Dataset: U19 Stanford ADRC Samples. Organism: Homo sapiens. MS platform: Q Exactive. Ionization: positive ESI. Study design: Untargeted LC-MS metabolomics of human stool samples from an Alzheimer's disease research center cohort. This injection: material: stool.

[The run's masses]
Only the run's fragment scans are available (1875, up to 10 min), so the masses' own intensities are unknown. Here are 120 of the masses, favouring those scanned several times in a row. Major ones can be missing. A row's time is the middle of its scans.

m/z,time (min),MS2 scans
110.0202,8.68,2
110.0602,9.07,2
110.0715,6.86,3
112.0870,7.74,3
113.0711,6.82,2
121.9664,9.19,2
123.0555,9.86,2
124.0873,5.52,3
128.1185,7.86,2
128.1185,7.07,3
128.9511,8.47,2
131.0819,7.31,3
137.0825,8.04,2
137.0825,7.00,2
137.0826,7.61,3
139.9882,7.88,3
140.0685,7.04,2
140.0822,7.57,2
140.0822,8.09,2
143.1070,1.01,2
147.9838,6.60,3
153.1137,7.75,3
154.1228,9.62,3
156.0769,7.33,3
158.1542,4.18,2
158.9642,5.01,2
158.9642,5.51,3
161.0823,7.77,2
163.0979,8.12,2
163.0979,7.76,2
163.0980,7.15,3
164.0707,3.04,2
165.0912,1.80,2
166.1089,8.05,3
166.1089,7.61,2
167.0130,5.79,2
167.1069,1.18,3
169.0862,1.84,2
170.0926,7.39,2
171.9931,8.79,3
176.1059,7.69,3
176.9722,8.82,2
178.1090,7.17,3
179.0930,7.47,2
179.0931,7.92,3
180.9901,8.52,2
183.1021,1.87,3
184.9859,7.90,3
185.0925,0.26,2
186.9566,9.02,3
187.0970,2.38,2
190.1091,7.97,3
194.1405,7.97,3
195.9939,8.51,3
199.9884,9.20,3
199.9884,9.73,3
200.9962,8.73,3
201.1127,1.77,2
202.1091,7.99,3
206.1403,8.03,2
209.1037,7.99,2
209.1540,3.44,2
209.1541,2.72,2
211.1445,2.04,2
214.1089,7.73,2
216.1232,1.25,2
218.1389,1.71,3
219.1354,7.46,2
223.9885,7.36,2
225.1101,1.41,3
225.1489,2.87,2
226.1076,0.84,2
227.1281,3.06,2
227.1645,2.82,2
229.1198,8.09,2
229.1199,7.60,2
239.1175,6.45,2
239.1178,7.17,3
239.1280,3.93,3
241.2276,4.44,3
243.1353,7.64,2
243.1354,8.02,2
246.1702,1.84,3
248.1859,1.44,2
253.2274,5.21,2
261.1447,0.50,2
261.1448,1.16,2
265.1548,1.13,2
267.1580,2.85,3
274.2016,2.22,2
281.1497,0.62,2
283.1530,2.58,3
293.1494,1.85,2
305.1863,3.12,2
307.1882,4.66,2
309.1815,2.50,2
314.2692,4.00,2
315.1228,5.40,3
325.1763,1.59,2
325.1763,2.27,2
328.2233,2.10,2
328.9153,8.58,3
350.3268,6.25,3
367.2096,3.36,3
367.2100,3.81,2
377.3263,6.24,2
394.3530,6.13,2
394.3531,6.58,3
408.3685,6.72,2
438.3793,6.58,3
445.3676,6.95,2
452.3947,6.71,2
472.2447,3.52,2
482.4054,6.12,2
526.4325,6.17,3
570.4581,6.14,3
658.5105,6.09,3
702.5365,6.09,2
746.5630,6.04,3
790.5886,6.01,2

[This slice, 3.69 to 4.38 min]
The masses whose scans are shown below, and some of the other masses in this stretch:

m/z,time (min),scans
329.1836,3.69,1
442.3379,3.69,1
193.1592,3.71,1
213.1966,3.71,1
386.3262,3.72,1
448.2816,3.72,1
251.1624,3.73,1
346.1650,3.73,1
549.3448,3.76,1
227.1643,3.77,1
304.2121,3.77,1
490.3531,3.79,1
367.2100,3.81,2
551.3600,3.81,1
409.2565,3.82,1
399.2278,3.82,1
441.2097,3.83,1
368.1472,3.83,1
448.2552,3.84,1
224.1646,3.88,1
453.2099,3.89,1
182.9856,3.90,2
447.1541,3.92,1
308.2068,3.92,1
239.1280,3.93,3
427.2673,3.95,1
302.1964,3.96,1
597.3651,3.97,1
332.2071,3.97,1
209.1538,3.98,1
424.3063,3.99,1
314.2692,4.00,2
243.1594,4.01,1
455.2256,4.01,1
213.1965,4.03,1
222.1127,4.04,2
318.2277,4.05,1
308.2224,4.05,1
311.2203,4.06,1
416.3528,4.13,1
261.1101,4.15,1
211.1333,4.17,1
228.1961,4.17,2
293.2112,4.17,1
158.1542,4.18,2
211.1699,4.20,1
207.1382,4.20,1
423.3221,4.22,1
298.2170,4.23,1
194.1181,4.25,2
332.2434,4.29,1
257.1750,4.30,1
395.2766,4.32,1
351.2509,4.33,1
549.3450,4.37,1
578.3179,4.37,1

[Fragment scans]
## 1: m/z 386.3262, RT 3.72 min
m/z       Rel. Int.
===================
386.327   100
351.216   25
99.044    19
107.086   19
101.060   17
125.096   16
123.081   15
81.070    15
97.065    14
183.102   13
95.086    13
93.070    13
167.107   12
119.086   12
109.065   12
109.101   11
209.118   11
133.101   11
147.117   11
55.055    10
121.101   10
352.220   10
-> By mass alone: 125.096 C8H13O+, 123.081 C8H11O+, 107.086 C8H11+, 101.060 C5H9O2+, 99.044 C5H7O2+.

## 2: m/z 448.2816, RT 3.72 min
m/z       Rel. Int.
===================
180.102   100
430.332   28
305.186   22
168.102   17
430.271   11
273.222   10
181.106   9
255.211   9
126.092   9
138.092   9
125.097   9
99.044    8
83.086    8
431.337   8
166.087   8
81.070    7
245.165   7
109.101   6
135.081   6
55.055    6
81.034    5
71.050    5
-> Peaks explained: 305.186 C17H25N2O3+, 180.102 C10H14NO2+, 168.102 C9H14NO2+. Tentative composition C24H38N3O5+.

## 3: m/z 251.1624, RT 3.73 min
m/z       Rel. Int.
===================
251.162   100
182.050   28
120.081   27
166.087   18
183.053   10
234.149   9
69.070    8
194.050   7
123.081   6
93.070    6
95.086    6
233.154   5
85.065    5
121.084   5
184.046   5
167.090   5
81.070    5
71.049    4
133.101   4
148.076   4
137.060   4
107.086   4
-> By mass alone: 95.086 C7H11+, 93.070 C7H9+, 85.065 C5H9O+, 81.070 C6H9+, 69.070 C5H9+.

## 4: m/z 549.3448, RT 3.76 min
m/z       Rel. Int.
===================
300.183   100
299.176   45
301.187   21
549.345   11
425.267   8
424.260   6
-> C32H45N4O4+; most likely C32H44N4O4 as [M+H]+. No structure assigned. Likely class: Tetrapyrroles and derivatives. A better scan would help confirm this.

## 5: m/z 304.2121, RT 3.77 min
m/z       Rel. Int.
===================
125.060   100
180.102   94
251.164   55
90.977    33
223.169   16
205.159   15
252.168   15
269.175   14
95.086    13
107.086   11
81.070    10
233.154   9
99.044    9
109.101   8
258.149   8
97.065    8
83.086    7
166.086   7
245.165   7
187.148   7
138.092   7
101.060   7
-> Fragments: 269.175 C15H25O4+, 251.164 C15H23O3+, 223.169 C14H23O2+, 205.159 C14H21O+, 125.060 C7H9O2+, 95.086 C7H11+. C15H30NO5+; most likely C15H26O5 as [M+NH4]+. No structure assigned.
Ranked candidates for C15H26O5 [M+NH4]+:
7-oxopentadecanedioic acid, O=C(O)CCCCCCCC(=O)CCCCCC(=O)O (11%)
none of these (89%)

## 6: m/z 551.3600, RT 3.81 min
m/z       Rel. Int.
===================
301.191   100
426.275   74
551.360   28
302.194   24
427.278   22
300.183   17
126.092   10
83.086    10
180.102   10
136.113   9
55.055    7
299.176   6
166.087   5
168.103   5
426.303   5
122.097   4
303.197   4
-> Fragment formulas: 426.275 C25H36N3O3+, 301.191 C18H25N2O2+, 180.102 C10H14NO2+, 136.113 C9H14N+, 126.092 C7H12NO+, 83.086 C6H11+. Tentative composition C32H47N4O4+.

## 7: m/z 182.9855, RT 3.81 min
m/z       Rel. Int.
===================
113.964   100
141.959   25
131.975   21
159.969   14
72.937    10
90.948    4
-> Reads as inorganic or metal-containing ion.

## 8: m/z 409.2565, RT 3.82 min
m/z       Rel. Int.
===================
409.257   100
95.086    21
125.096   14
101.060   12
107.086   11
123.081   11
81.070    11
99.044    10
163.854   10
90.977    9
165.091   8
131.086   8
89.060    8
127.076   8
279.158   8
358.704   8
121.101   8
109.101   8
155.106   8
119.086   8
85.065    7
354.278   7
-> Tentative composition C21H38NaO6+. Another ion of the same compound would help confirm this.

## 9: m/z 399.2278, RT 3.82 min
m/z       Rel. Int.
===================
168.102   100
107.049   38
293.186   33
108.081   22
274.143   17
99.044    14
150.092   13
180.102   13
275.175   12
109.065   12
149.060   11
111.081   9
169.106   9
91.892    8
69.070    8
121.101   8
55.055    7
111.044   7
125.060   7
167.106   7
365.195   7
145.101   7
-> C23H31N2O4+; most likely C23H30N2O4 as [M+H]+. No structure assigned. A better scan would help confirm this.

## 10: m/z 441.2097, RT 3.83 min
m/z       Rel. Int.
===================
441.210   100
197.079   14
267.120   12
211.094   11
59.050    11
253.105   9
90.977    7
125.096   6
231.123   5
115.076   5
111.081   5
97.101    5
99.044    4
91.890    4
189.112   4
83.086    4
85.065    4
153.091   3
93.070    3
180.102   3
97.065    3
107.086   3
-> Assigned ions: 267.120 C12H20NaO5+, 211.094 C9H16NaO4+, 197.079 C8H14NaO4+, 59.050 C3H7O+. Tentative composition C20H34NaO9+.

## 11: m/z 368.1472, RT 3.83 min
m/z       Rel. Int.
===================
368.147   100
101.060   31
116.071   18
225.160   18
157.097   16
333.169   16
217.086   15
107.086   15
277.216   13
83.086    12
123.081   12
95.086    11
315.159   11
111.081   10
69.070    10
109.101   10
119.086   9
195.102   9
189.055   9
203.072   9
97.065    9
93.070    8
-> By mass alone: 157.097 C7H13N2O2+, 116.071 C5H10NO2+, 107.086 C8H11+, 101.060 C5H9O2+, 83.086 C6H11+.

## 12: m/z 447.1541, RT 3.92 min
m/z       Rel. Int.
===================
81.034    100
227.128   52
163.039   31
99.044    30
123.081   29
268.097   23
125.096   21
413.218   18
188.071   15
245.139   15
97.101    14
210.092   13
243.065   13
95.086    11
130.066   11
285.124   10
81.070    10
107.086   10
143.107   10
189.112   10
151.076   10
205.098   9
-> Peaks explained: 163.039 C9H7O3+, 123.081 C8H11O+, 99.044 C5H7O2+, 81.034 C5H5O+. C25H23N2O6+; most likely C25H22N2O6 as [M+H]+. No structure assigned. Likely class: Carboxylic acids and derivatives.
Ranked candidates for C25H22N2O6 [M+H]+:
O=C(O)C(Cc1c[nH]c2ccccc12)N(Cc1ccco1)C(=O)C=Cc1ccc(O)c(O)c1 (in silico) (16%)
none of these (84%)

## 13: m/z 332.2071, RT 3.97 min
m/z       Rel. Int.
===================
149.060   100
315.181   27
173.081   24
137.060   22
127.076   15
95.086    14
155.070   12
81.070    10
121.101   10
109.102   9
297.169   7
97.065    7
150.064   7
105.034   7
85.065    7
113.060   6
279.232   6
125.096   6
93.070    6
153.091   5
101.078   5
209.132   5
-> C16H30NO6+; most likely C16H26O6 as [M+NH4]+. No structure assigned.

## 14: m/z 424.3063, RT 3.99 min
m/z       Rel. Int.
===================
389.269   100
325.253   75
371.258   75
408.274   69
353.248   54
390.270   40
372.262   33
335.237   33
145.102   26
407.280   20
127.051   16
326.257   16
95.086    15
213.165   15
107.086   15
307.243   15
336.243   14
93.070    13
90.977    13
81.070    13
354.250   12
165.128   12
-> Ion formula C24H42NO5+; adduct and structure open. Likely class: Steroids and steroid derivatives.

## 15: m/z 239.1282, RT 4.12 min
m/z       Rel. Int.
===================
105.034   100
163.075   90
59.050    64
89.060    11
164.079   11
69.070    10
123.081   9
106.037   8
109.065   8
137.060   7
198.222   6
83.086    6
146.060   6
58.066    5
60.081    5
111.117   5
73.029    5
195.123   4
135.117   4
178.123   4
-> Assigned ions: 163.075 C10H11O2+, 105.034 C7H5O+. C13H19O4+; most likely C13H18O4 as [M+H]+. No structure assigned. Likely class: Benzene and substituted derivatives.

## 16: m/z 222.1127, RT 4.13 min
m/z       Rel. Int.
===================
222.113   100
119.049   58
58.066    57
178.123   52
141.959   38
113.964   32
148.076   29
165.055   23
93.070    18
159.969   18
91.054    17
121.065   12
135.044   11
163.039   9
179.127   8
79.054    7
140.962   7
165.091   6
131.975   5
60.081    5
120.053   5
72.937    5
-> Assigned ions: 178.123 C11H16NO+, 165.055 C9H9O3+, 148.076 C9H10NO+, 119.049 C8H7O+, 93.070 C7H9+, 58.066 C3H8N+. Ion formula C12H16NO3+; adduct and structure open.

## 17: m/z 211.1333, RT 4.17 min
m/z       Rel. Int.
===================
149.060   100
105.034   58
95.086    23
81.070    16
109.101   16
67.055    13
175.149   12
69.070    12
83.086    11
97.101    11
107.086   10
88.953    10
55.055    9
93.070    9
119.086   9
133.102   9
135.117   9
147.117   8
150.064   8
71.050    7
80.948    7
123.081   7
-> Assigned ions: 149.060 C9H9O2+, 105.034 C7H5O+, 95.086 C7H11+. Ion formula C12H19O3+; adduct and structure open.

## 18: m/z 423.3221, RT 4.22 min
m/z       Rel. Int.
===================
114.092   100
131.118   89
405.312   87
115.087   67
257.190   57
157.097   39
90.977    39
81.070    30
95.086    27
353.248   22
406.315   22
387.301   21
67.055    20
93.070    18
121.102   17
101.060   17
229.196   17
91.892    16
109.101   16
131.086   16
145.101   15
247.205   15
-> Fragments: 405.312 C24H41N2O3+, 131.118 C6H15N2O+, 115.087 C5H11N2O+, 114.092 C6H12NO+. C24H43N2O4+; most likely C24H42N2O4 as [M+H]+. No structure assigned.

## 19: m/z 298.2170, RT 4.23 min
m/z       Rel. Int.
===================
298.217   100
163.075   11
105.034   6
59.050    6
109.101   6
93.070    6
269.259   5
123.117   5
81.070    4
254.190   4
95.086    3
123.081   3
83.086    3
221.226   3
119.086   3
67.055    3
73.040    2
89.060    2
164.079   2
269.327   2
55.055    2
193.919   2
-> Assigned product ions: 109.101 C8H13+, 105.034 C7H5O+, 59.050 C3H7O+. Tentative composition C20H28NO+.

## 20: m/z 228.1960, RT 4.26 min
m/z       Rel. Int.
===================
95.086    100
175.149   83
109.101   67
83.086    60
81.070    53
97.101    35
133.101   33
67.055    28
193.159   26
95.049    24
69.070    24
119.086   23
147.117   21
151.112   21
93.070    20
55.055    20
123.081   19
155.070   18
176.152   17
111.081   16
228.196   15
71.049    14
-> Assigned product ions: 175.149 C13H19+, 109.101 C8H13+, 97.101 C7H13+, 95.086 C7H11+, 83.086 C6H11+, 81.070 C6H9+. Ion formula C13H26NO2+; adduct and structure open. Likely class: Fatty Acyls.

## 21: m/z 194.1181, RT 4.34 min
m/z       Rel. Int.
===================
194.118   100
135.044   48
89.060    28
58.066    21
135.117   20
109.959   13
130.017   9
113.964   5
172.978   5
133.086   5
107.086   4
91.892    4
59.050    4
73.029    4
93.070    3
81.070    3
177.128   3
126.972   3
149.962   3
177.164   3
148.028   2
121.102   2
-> Assigned ions: 135.117 C10H15+, 135.044 C8H7O2+, 107.086 C8H11+, 73.029 C3H5O2+, 59.050 C3H7O+, 58.066 C3H8N+. Ion formula C11H16NO2+; adduct and structure open.
Ranked candidates:
(3-carboxyphenyl)methyl-trimethylazanium, C[N+](C)(C)Cc1cccc(C(=O)O)c1 as [M]+ (22%)
(4-carboxyphenyl)methyl-trimethylazanium, C[N+](C)(C)Cc1ccc(C(=O)O)cc1 as [M]+ (17%)
1,3-Benzodioxolylbutanamine, CCC(N)Cc1ccc2c(c1)OCO2 as [M+H]+ (11%)
C[N+](C)(C)CC(=O)c1ccc(O)cc1 as [M]+ (in silico) (3%)
none of these (47%)

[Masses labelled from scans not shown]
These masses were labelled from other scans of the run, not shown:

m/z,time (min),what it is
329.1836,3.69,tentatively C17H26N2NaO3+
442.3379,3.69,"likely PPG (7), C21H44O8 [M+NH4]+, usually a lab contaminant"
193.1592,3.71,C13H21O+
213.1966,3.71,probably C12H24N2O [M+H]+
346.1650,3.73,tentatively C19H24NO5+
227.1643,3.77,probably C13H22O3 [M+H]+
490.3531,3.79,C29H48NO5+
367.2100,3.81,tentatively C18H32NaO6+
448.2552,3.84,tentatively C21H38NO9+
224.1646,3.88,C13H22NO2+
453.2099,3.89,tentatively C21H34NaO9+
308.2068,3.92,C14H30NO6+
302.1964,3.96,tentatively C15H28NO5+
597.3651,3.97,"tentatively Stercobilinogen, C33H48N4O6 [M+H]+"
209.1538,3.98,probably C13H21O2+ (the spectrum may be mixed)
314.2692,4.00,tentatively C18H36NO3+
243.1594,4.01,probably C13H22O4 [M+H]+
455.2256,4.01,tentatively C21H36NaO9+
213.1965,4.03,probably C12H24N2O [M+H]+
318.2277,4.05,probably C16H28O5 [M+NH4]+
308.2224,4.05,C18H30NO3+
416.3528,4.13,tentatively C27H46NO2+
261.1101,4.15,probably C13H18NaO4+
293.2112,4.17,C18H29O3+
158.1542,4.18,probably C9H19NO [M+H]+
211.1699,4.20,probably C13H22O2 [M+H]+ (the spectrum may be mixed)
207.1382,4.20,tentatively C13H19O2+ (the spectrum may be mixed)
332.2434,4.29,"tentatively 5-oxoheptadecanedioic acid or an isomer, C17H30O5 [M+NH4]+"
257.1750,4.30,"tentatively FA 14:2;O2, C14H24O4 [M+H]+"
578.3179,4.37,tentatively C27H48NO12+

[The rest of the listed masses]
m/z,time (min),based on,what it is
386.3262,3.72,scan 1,unknown
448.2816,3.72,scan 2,tentatively C24H38N3O5+
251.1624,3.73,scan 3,unknown
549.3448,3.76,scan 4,probably C32H44N4O4 [M+H]+
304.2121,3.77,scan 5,probably C15H26O5 [M+NH4]+
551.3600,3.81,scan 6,tentatively C32H47N4O4+
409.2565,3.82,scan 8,tentatively C21H38NaO6+
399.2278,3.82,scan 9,probably C23H30N2O4 [M+H]+
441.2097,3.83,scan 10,tentatively C20H34NaO9+
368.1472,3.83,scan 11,unknown
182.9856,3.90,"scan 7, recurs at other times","probably an inorganic or metal-containing ion (perhaps background, or a peak's tail)"
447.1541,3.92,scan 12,probably C25H22N2O6 [M+H]+
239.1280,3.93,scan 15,probably C13H18O4 [M+H]+
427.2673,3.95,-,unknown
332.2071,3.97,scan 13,probably C16H26O6 [M+NH4]+
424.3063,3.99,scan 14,C24H42NO5+
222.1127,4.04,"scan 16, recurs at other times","C12H16NO3+ (perhaps background, or a peak's tail)"
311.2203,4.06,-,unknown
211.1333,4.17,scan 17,C12H19O3+
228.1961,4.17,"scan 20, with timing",probably [M+NH4]+ of the molecule that gives 211.1699 (C13H22O2)
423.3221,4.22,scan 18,probably C24H42N2O4 [M+H]+
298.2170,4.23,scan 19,tentatively C20H28NO+
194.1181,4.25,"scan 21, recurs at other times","C11H16NO2+ (perhaps background, or a peak's tail)"
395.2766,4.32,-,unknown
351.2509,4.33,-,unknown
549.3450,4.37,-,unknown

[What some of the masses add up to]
- At 4.20 min, 2 masses probably come from one molecule, C13H22O2: 211.1699 [M+H]+ and 228.1961 [M+NH4]+.